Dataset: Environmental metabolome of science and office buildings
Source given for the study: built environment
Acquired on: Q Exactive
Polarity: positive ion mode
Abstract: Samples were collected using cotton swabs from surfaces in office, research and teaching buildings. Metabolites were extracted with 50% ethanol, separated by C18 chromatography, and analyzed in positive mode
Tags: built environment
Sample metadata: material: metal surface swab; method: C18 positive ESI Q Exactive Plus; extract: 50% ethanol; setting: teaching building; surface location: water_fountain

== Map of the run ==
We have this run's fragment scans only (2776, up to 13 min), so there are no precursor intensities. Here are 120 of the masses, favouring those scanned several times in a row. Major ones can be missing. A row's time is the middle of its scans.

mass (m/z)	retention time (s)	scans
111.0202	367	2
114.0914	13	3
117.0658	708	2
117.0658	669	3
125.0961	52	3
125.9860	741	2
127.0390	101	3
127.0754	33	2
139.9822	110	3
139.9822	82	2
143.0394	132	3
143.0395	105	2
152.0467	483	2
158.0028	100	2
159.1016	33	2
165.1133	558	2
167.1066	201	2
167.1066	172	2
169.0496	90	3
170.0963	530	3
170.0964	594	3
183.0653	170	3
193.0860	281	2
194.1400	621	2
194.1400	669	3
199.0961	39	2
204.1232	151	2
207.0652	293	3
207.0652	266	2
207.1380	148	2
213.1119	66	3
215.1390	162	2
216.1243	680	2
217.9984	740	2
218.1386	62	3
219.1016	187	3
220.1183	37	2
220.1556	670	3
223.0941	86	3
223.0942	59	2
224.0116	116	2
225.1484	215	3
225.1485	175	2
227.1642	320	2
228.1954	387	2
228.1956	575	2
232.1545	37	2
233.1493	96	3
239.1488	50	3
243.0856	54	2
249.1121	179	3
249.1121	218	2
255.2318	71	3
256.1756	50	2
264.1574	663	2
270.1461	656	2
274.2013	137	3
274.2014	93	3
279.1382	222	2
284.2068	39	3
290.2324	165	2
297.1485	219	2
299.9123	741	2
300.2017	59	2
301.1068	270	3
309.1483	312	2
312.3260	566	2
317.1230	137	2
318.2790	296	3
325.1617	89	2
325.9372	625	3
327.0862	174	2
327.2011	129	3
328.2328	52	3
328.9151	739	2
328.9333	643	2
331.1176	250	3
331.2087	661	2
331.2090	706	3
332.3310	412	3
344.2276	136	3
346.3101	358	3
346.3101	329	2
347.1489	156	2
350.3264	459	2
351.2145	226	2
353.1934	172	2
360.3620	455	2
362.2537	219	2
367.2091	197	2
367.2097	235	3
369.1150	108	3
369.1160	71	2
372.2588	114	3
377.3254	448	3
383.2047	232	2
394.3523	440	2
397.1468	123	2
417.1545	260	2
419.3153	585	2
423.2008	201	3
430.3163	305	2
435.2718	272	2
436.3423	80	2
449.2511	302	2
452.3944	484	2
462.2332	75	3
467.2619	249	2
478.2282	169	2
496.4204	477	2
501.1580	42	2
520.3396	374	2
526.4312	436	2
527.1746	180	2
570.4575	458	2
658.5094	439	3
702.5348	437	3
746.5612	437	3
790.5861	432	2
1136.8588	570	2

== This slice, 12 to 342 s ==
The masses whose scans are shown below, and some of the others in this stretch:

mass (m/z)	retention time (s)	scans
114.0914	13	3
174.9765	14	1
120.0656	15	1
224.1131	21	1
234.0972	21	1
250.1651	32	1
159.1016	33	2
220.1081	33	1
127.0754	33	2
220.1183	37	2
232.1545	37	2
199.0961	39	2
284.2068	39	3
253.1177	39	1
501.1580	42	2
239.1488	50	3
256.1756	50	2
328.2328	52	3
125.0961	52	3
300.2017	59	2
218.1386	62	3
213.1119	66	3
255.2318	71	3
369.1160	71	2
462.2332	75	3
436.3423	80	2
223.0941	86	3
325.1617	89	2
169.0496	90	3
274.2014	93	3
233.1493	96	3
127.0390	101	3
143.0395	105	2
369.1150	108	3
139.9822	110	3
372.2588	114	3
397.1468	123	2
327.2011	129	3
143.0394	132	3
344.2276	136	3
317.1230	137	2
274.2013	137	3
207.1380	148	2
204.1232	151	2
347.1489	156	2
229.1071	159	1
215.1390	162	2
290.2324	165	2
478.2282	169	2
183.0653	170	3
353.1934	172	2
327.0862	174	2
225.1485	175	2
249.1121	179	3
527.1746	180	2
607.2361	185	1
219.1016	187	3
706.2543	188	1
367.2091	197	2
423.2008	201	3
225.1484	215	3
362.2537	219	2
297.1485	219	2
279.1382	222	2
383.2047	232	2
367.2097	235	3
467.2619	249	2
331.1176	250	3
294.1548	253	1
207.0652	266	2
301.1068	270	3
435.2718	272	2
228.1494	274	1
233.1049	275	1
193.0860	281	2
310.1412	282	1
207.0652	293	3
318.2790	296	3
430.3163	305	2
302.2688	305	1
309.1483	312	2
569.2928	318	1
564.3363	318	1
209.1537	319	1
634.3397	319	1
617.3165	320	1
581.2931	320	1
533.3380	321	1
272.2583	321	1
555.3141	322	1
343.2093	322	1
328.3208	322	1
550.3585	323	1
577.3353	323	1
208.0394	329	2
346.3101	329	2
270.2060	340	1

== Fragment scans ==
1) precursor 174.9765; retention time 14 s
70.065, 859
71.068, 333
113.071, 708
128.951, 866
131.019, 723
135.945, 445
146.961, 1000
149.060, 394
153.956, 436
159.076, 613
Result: No annotation.

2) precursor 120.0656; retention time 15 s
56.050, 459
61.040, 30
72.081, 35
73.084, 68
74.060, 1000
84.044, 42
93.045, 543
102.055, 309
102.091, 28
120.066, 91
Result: Ion C4H10NO3+, likely [M+H]+ of C4H9NO3; structure open. Likely class: Carboxylic acids and derivatives.
Peak assignments:
  120.066 C4H10NO3+ (precursor)
  102.055 C4H8NO2+ (H2O lost)
  84.044 C4H6NO+ (2 H2O lost)
  74.060 C3H8NO+ (CH2O2 lost)
  56.050 C3H6N+ (CH2O2 + H2O lost)
Structure candidates for C4H9NO3 [M+H]+, most likely first:
  threonine, CC(O)C(N)C(=O)O, p=0.16
  none of these, p=0.84

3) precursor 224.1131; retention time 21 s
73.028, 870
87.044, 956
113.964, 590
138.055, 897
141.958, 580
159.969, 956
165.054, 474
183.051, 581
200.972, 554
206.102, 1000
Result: Ion C8H18NO6+, likely [M+H]+ of C8H17NO6; structure open.

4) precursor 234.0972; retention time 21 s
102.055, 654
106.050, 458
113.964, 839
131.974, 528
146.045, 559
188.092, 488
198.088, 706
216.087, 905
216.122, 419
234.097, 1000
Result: Composition C9H16NO6+; not identified further. Likely class: Carboxylic acids and derivatives.
Peak assignments:
  234.097 C9H16NO6+ (precursor)
  216.087 C9H14NO5+ (H2O lost)
  188.092 C8H14NO4+ (CH2O2 lost)
  146.045 C5H8NO4+ (C4H8O2 lost)
  106.050 C3H8NO3+
  102.055 C4H8NO2+
Structure candidates, most likely first:
  3-[bis(2-carboxyethyl)amino]propanoic acid, O=C(O)CCN(CCC(=O)O)CCC(=O)O as [M+H]+, p=0.20
  N-(1-Deoxy-1-fructosyl)alanine, CC(NCC1(O)OC(CO)C(O)C1O)C(=O)O as [M+H-H2O]+, p=0.04
  none of these, p=0.76

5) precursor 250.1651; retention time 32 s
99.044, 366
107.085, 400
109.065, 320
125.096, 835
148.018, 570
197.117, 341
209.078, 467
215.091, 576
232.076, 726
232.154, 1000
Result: Composition C11H24NO5+; not identified further.
Peak assignments:
  232.154 C11H22NO4+ (H2O lost)
  197.117 C11H17O3+ (2 H2O + NH3 lost)
  125.096 C8H13O+
  109.065 C7H9O+
  107.085 C8H11+
  99.044 C5H7O2+

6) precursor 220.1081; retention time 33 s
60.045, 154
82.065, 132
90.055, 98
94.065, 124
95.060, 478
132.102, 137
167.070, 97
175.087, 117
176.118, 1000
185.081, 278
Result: Ion C11H14N3O2+, likely [M+H]+ of C11H13N3O2; structure open.
Peak assignments:
  176.118 C10H14N3+ (CO2 lost)
  175.087 C10H11N2O+ (CH3NO lost)
  95.060 C5H7N2+
  94.065 C6H8N+
  90.055 C3H8NO2+
  82.065 C5H8N+
  60.045 C2H6NO+

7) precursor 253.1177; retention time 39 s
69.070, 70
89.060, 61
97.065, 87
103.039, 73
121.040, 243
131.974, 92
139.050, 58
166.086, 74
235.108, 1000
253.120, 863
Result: Ion C12H17N2O4+, likely [M+H]+ of C12H16N2O4; structure open.
Peak assignments:
  253.120 C12H17N2O4+ (precursor)
  235.108 C12H15N2O3+ (H2O lost)
  166.086 C9H12NO2+ (C3H5NO2 lost)
  139.050 C6H7N2O2+
  121.040 C6H5N2O+
  103.039 C4H7O3+
  97.065 C6H9O+
  89.060 C4H9O2+
  69.070 C5H9+
Structure candidates for C12H16N2O4 [M+H]+, most likely first:
  Ser-phe, NC(CO)C(=O)NC(Cc1ccccc1)C(=O)O, p=0.10
  none of these, p=0.90

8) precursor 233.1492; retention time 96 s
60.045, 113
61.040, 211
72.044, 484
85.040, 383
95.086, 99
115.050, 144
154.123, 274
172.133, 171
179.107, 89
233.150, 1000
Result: Composition C10H21N2O4+; not identified further.
Peak assignments:
  233.150 C10H21N2O4+ (precursor)
  172.133 C9H18NO2+ (CH3NO2 lost)
  154.123 C9H16NO+ (CH5NO3 lost)
  115.050 C4H7N2O2+
  95.086 C7H11+
  85.040 C3H5N2O+
  72.044 C3H6NO+
  60.045 C2H6NO+

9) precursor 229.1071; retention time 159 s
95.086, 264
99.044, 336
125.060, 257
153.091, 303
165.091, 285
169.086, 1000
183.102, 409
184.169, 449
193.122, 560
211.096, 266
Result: Composition C11H17O5+; not identified further.
Peak assignments:
  211.096 C11H15O4+ (H2O lost)
  183.102 C10H15O3+ (CH2O2 lost)
  169.086 C9H13O3+ (C2H4O2 lost)
  165.091 C10H13O2+ (CH2O2 + H2O lost)
  153.091 C9H13O2+ (C2H4O3 lost)
  125.060 C7H9O2+
  99.044 C5H7O2+
  95.086 C7H11+

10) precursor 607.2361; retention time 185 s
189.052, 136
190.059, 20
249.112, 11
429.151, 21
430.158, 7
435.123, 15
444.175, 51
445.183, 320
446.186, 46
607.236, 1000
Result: Ion C28H40NaO13+, likely [M+Na]+ of C28H40O13; structure open. Likely class: Lignan glycosides.
Peak assignments:
  607.236 C28H40NaO13+ (precursor)
  445.183 C22H30NaO8+
  444.175 C22H29NaO8+•
  429.151 C21H26NaO8+
  189.052 C9H10NaO3+
Structure candidates for C28H40O13 [M+Na]+, most likely first:
  COc1cc(CC(CO)C(CO)Cc2cc(OC)c(OC3OC(CO)C(O)C(O)C3O)c(OC)c2)cc(OC)c1O, p=0.45
  COCC(Cc1cc(OC)c(O)c(OC)c1)C(COC1OC(CO)C(O)C(O)C1O)Cc1cc(O)c(O)c(OC)c1, p=0.04
  COc1cc(CC(CO)C(COC2OC(CO)C(O)C(O)C2O)Cc2cc(OC)c(O)c(OC)c2)cc(OC)c1O, p=0.03
  none of these, p=0.48

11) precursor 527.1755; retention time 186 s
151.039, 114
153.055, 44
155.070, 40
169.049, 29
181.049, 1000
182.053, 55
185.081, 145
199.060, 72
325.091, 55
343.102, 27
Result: Composition C24H31O13+; not identified further. Likely class: Tannins.
Peak assignments:
  325.091 C15H17O8+
  199.060 C9H11O5+
  185.081 C9H13O4+
  181.049 C9H9O4+
  153.055 C8H9O3+
  151.039 C8H7O3+

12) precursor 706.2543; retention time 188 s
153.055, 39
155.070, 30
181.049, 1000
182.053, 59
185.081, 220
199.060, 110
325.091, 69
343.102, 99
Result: Ion C30H44NO18+, likely [M+NH4]+ of C30H40O18; structure open.
Peak assignments:
  343.102 C15H19O9+
  325.091 C15H17O8+
  199.060 C9H11O5+
  185.081 C9H13O4+
  181.049 C9H9O4+

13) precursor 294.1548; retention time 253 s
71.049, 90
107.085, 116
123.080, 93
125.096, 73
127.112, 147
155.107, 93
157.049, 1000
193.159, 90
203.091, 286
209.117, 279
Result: [M+NH4]+ of C12H20O7; a weak lead is Triethyl citrate, CCOC(=O)CC(O)(CC(=O)OCC)C(=O)OCC or something close to it.
Peak assignments:
  203.091 C9H15O5+ (C3H9NO2 lost)
  157.049 C7H9O4+
  155.107 C9H15O2+
  127.112 C8H15O+
  125.096 C8H13O+
  123.080 C8H11O+
  107.085 C8H11+
  71.049 C4H7O+
Structure candidates for C12H20O7 [M+NH4]+, most likely first:
  Triethyl citrate, CCOC(=O)CC(O)(CC(=O)OCC)C(=O)OCC, p=0.25
  none of these, p=0.75

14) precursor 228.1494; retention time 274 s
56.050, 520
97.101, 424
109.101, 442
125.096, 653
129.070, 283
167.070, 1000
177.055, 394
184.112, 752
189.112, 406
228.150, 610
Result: Ion formula probably C14H18N3+. The call may need more than this one scan.

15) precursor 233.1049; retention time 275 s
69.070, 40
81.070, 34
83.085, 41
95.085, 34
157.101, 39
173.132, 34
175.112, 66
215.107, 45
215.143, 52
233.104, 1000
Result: Small ions: 157.101 C12H13+, 95.085 C7H11+, 83.085 C6H11+, 81.070 C6H9+, 69.070 C5H9+.

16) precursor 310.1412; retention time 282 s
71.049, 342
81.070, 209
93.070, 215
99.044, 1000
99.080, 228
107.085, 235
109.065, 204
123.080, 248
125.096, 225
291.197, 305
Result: Small ions: 125.096 C8H13O+, 123.080 C8H11O+, 109.065 C7H9O+, 107.085 C8H11+, 99.080 C6H11O+, 99.044 C5H7O2+, 93.070 C7H9+, 81.070 C6H9+, 71.049 C4H7O+.

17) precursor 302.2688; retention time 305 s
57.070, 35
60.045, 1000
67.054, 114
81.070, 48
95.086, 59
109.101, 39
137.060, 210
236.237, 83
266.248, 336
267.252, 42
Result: Ion C17H36NO3+, likely [M+H]+ of C17H35NO3; structure open.
Peak assignments:
  266.248 C17H32NO+ (2 H2O lost)
  236.237 C16H30N+
  95.086 C7H11+
  81.070 C6H9+
  67.054 C5H7+
  60.045 C2H6NO+

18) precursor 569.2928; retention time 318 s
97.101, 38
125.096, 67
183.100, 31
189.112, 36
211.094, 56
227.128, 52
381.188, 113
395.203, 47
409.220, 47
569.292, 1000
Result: Ion formula probably C27H46NaO11+.
Peak assignments:
  569.292 C27H46NaO11+ (precursor)
  409.220 C20H34NaO7+
  395.203 C19H32NaO7+
  381.188 C18H30NaO7+
  227.128 C12H19O4+
  211.094 C9H16NaO4+
  189.112 C9H17O4+
  183.100 C8H16NaO3+
  125.096 C8H13O+
  97.101 C7H13+

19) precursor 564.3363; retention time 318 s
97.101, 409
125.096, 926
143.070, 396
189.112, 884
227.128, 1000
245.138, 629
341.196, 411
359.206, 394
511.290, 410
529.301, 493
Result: Ion formula probably C27H50NO11+.
Peak assignments:
  529.301 C27H45O10+ (H2O + NH3 lost)
  511.290 C27H43O9+ (2 H2O + NH3 lost)
  359.206 C18H31O7+
  341.196 C18H29O6+
  245.138 C12H21O5+
  227.128 C12H19O4+
  189.112 C9H17O4+
  143.070 C7H11O3+
  125.096 C8H13O+
  97.101 C7H13+

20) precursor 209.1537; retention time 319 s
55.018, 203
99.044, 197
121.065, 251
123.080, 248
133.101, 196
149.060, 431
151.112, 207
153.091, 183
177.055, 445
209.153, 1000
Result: Ion C13H21O2+, likely [M+H]+ of C13H20O2; structure open.
Peak assignments:
  209.153 C13H21O2+ (precursor)
  153.091 C9H13O2+ (C4H8 lost)
  151.112 C10H15O+ (C3H6O lost)
  133.101 C10H13+ (C3H8O2 lost)
  123.080 C8H11O+ (C5H10O lost)
  121.065 C8H9O+ (C5H12O lost)
  99.044 C5H7O2+
  55.018 C3H3O+

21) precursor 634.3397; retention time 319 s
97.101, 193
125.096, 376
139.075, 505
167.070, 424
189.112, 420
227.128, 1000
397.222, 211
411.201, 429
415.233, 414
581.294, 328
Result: Small ions: 167.070 C9H11O3+, 139.075 C8H11O2+, 125.096 C8H13O+, 97.101 C7H13+. Formula candidates: C34H52NO8S+, score 0.48.

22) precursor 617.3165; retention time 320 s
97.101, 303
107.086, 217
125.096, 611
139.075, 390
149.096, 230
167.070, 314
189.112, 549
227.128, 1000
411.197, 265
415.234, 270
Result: Ion formula probably C30H49O13+.
Peak assignments:
  415.234 C21H35O8+
  227.128 C12H19O4+
  189.112 C9H17O4+
  167.070 C9H11O3+
  149.096 C10H13O+
  139.075 C8H11O2+
  125.096 C8H13O+
  107.086 C8H11+
  97.101 C7H13+

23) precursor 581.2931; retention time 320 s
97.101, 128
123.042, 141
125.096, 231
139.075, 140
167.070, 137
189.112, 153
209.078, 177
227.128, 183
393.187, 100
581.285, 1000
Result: Small ions: 139.075 C8H11O2+, 125.096 C8H13O+, 97.101 C7H13+. Formula candidates: C28H46NaO11+, score 0.14.

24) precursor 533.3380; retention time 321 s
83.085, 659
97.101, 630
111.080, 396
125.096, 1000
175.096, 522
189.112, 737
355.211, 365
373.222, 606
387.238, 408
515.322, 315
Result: Small ions: 125.096 C8H13O+, 111.080 C7H11O+, 97.101 C7H13+, 83.085 C6H11+.

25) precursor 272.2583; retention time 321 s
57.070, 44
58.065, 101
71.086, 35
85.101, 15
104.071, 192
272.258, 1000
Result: Likely 2-(Dodecyldimethylammonio)acetate, CCCCCCCCCCCC[N+](C)(C)CC(=O)[O-] or a close isomer (C16H33NO2, [M+H]+). Likely class: Carboxylic acids and derivatives.
Peak assignments:
  272.258 C16H34NO2+ (precursor)
  104.071 C4H10NO2+
  85.101 C6H13+
  71.086 C5H11+
  58.065 C3H8N+
  57.070 C4H9+

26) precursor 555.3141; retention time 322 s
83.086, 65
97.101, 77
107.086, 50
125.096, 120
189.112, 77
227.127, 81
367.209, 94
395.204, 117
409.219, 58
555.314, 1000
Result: Ion formula probably C27H48NaO10+.
Peak assignments:
  555.314 C27H48NaO10+ (precursor)
  409.219 C20H34NaO7+
  395.204 C19H32NaO7+
  367.209 C18H32NaO6+
  227.127 C12H19O4+
  189.112 C9H17O4+
  125.096 C8H13O+
  107.086 C8H11+
  97.101 C7H13+
  83.086 C6H11+

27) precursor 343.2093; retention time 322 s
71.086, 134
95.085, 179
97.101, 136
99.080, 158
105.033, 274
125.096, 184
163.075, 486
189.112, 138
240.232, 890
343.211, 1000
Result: Ion formula probably C16H32NaO6+. This ion alone may not settle the call.
Peak assignments:
  343.211 C16H32NaO6+ (precursor)
  189.112 C9H17O4+
  163.075 C10H11O2+
  125.096 C8H13O+
  105.033 C7H5O+
  99.080 C6H11O+
  97.101 C7H13+
  95.085 C7H11+
  71.086 C5H11+

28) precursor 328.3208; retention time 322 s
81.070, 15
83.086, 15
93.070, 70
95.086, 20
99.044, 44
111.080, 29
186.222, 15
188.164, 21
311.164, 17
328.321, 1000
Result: Ion formula probably C20H42NO2+.
Peak assignments:
  328.321 C20H42NO2+ (precursor)
  188.164 C10H22NO2+
  186.222 C12H28N+
  111.080 C7H11O+
  99.044 C5H7O2+
  95.086 C7H11+
  93.070 C7H9+
  83.086 C6H11+
  81.070 C6H9+

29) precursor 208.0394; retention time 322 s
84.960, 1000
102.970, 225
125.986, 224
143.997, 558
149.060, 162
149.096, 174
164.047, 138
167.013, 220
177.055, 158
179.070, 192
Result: Likely calcium adduct ion: CaC7H10N3O2+. This scan alone may not settle the call.

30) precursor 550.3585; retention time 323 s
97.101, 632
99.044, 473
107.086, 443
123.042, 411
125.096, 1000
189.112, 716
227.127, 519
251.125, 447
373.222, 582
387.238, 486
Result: Ion C27H52NO10+, likely [M+NH4]+ of C27H48O10; structure open.
Peak assignments:
  387.238 C20H35O7+
  373.222 C19H33O7+
  227.127 C12H19O4+
  189.112 C9H17O4+
  125.096 C8H13O+
  107.086 C8H11+
  99.044 C5H7O2+
  97.101 C7H13+

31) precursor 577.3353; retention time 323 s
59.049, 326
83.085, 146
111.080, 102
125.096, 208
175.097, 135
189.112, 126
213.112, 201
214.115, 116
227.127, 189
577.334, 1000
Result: Ion C30H50NaO9+, likely [M+Na]+ of C30H50O9; structure open. This scan alone may not settle the call.
Peak assignments:
  577.334 C30H50NaO9+ (precursor)
  227.127 C12H19O4+
  213.112 C11H17O4+
  189.112 C9H17O4+
  175.097 C8H15O4+
  125.096 C8H13O+
  111.080 C7H11O+
  83.085 C6H11+
  59.049 C3H7O+

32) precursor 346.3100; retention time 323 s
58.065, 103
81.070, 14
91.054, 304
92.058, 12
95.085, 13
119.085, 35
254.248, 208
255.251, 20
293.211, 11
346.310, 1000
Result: [M]+ of C23H40NO; a weak lead is CC(=O)CCCCCCCCCCCC[N+](C)(C)Cc1ccccc1 or something close to it. Likely class: Benzene and substituted derivatives.
Peak assignments:
  346.310 C23H40NO+ (precursor)
  254.248 C16H32NO+ (C7H8 lost)
  119.085 C9H11+
  95.085 C7H11+
  91.054 C7H7+
  81.070 C6H9+
  58.065 C3H8N+

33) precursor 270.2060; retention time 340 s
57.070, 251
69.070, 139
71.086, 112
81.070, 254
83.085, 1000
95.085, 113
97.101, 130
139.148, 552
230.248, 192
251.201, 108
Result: Ion C15H28NO3+, likely [M+NH4]+ of C15H24O3; structure open.
Peak assignments:
  139.148 C10H19+
  97.101 C7H13+
  95.085 C7H11+
  83.085 C6H11+
  81.070 C6H9+
  71.086 C5H11+
  69.070 C5H9+
  57.070 C4H9+

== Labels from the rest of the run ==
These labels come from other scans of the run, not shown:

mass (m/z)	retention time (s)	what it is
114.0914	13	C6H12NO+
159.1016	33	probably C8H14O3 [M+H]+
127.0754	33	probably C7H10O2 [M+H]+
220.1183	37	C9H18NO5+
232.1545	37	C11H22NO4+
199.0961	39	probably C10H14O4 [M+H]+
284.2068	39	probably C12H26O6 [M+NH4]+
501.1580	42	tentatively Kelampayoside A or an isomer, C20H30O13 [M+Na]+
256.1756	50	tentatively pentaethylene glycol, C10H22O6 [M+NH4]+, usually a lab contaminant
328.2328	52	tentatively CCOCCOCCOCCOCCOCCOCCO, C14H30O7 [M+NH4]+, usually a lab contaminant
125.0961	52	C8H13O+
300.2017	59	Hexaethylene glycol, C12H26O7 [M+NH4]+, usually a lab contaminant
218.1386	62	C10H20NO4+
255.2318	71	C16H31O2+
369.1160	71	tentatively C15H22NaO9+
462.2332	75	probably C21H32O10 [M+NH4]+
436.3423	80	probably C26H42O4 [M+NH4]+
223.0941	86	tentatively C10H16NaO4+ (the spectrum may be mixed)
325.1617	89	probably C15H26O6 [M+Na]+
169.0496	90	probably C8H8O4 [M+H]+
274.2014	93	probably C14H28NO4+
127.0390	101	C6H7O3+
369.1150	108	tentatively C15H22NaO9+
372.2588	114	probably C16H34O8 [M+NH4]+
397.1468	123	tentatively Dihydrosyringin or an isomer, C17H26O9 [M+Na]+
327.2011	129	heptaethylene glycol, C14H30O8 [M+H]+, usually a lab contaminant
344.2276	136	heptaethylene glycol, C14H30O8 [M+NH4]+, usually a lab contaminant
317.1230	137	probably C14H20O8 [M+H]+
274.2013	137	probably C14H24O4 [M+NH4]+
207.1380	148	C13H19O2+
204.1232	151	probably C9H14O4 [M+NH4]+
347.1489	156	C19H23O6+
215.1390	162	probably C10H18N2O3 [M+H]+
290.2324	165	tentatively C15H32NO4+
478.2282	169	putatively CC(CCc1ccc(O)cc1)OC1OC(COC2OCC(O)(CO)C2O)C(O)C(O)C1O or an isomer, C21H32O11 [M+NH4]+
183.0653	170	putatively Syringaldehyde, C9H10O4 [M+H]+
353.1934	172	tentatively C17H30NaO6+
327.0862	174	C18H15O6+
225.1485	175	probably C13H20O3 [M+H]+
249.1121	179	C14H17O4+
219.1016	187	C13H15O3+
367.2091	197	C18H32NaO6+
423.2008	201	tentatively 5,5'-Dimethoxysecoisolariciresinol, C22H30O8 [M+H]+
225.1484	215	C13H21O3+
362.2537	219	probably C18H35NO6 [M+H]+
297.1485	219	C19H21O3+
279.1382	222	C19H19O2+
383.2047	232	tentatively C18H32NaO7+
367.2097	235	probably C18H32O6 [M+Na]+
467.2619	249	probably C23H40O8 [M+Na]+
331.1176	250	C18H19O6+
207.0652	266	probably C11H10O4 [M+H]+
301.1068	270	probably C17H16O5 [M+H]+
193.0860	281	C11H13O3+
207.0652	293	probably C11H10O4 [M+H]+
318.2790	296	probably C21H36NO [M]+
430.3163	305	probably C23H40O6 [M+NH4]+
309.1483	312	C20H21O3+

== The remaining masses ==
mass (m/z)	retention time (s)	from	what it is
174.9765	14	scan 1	unlabelled
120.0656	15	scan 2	probably C4H9NO3 [M+H]+
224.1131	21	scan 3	probably C8H17NO6 [M+H]+
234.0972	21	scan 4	C9H16NO6+
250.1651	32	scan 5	C11H24NO5+
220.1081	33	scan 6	probably C11H13N3O2 [M+H]+
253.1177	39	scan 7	probably C12H16N2O4 [M+H]+
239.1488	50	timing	probably [M+H]+ of the molecule that gives 256.1756 (tentatively pentaethylene glycol), usually a lab contaminant
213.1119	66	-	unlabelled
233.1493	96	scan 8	C10H21N2O4+
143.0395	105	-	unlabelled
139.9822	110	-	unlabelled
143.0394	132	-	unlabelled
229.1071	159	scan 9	C11H17O5+
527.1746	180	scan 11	C24H31O13+
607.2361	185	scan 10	probably C28H40O13 [M+Na]+
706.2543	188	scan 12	probably C30H40O18 [M+NH4]+
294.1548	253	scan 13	tentatively Triethyl citrate or an isomer, C12H20O7 [M+NH4]+, usually a lab contaminant
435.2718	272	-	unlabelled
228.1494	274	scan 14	tentatively C14H18N3+
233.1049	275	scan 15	unlabelled
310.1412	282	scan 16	unlabelled
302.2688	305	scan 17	probably C17H35NO3 [M+H]+
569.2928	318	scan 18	tentatively C27H46NaO11+
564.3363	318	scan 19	tentatively C27H50NO11+
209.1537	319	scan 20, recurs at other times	probably C13H20O2 [M+H]+ (perhaps background, or a peak's tail)
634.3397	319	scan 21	unlabelled
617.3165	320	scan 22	tentatively C30H49O13+
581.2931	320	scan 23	unlabelled
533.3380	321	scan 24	unlabelled
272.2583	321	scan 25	likely 2-(Dodecyldimethylammonio)acetate or an isomer, C16H33NO2 [M+H]+, usually a lab contaminant
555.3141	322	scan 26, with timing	probably [M+Na]+ of the molecule that gives 550.3585 (C27H48O10)
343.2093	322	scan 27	tentatively C16H32NaO6+
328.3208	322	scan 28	tentatively C20H42NO2+
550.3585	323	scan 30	probably C27H48O10 [M+NH4]+
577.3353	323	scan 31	probably C30H50O9 [M+Na]+
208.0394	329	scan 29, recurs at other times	probably a calcium adduct ion (perhaps background, or a peak's tail)
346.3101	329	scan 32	tentatively CC(=O)CCCCCCCCCCCC[N+](C)(C)Cc1ccccc1 or an isomer, C23H40NO [M]+, usually a lab contaminant
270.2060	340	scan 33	probably C15H24O3 [M+NH4]+

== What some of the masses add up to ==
- At 50 s, 2 masses probably come from one molecule, tentatively pentaethylene glycol (C10H22O6), usually a lab contaminant: 256.1756 [M+NH4]+ and 239.1488 [M+H]+.
- At 323 s, 2 masses probably come from one molecule, C27H48O10: 550.3585 [M+NH4]+ and 555.3141 [M+Na]+.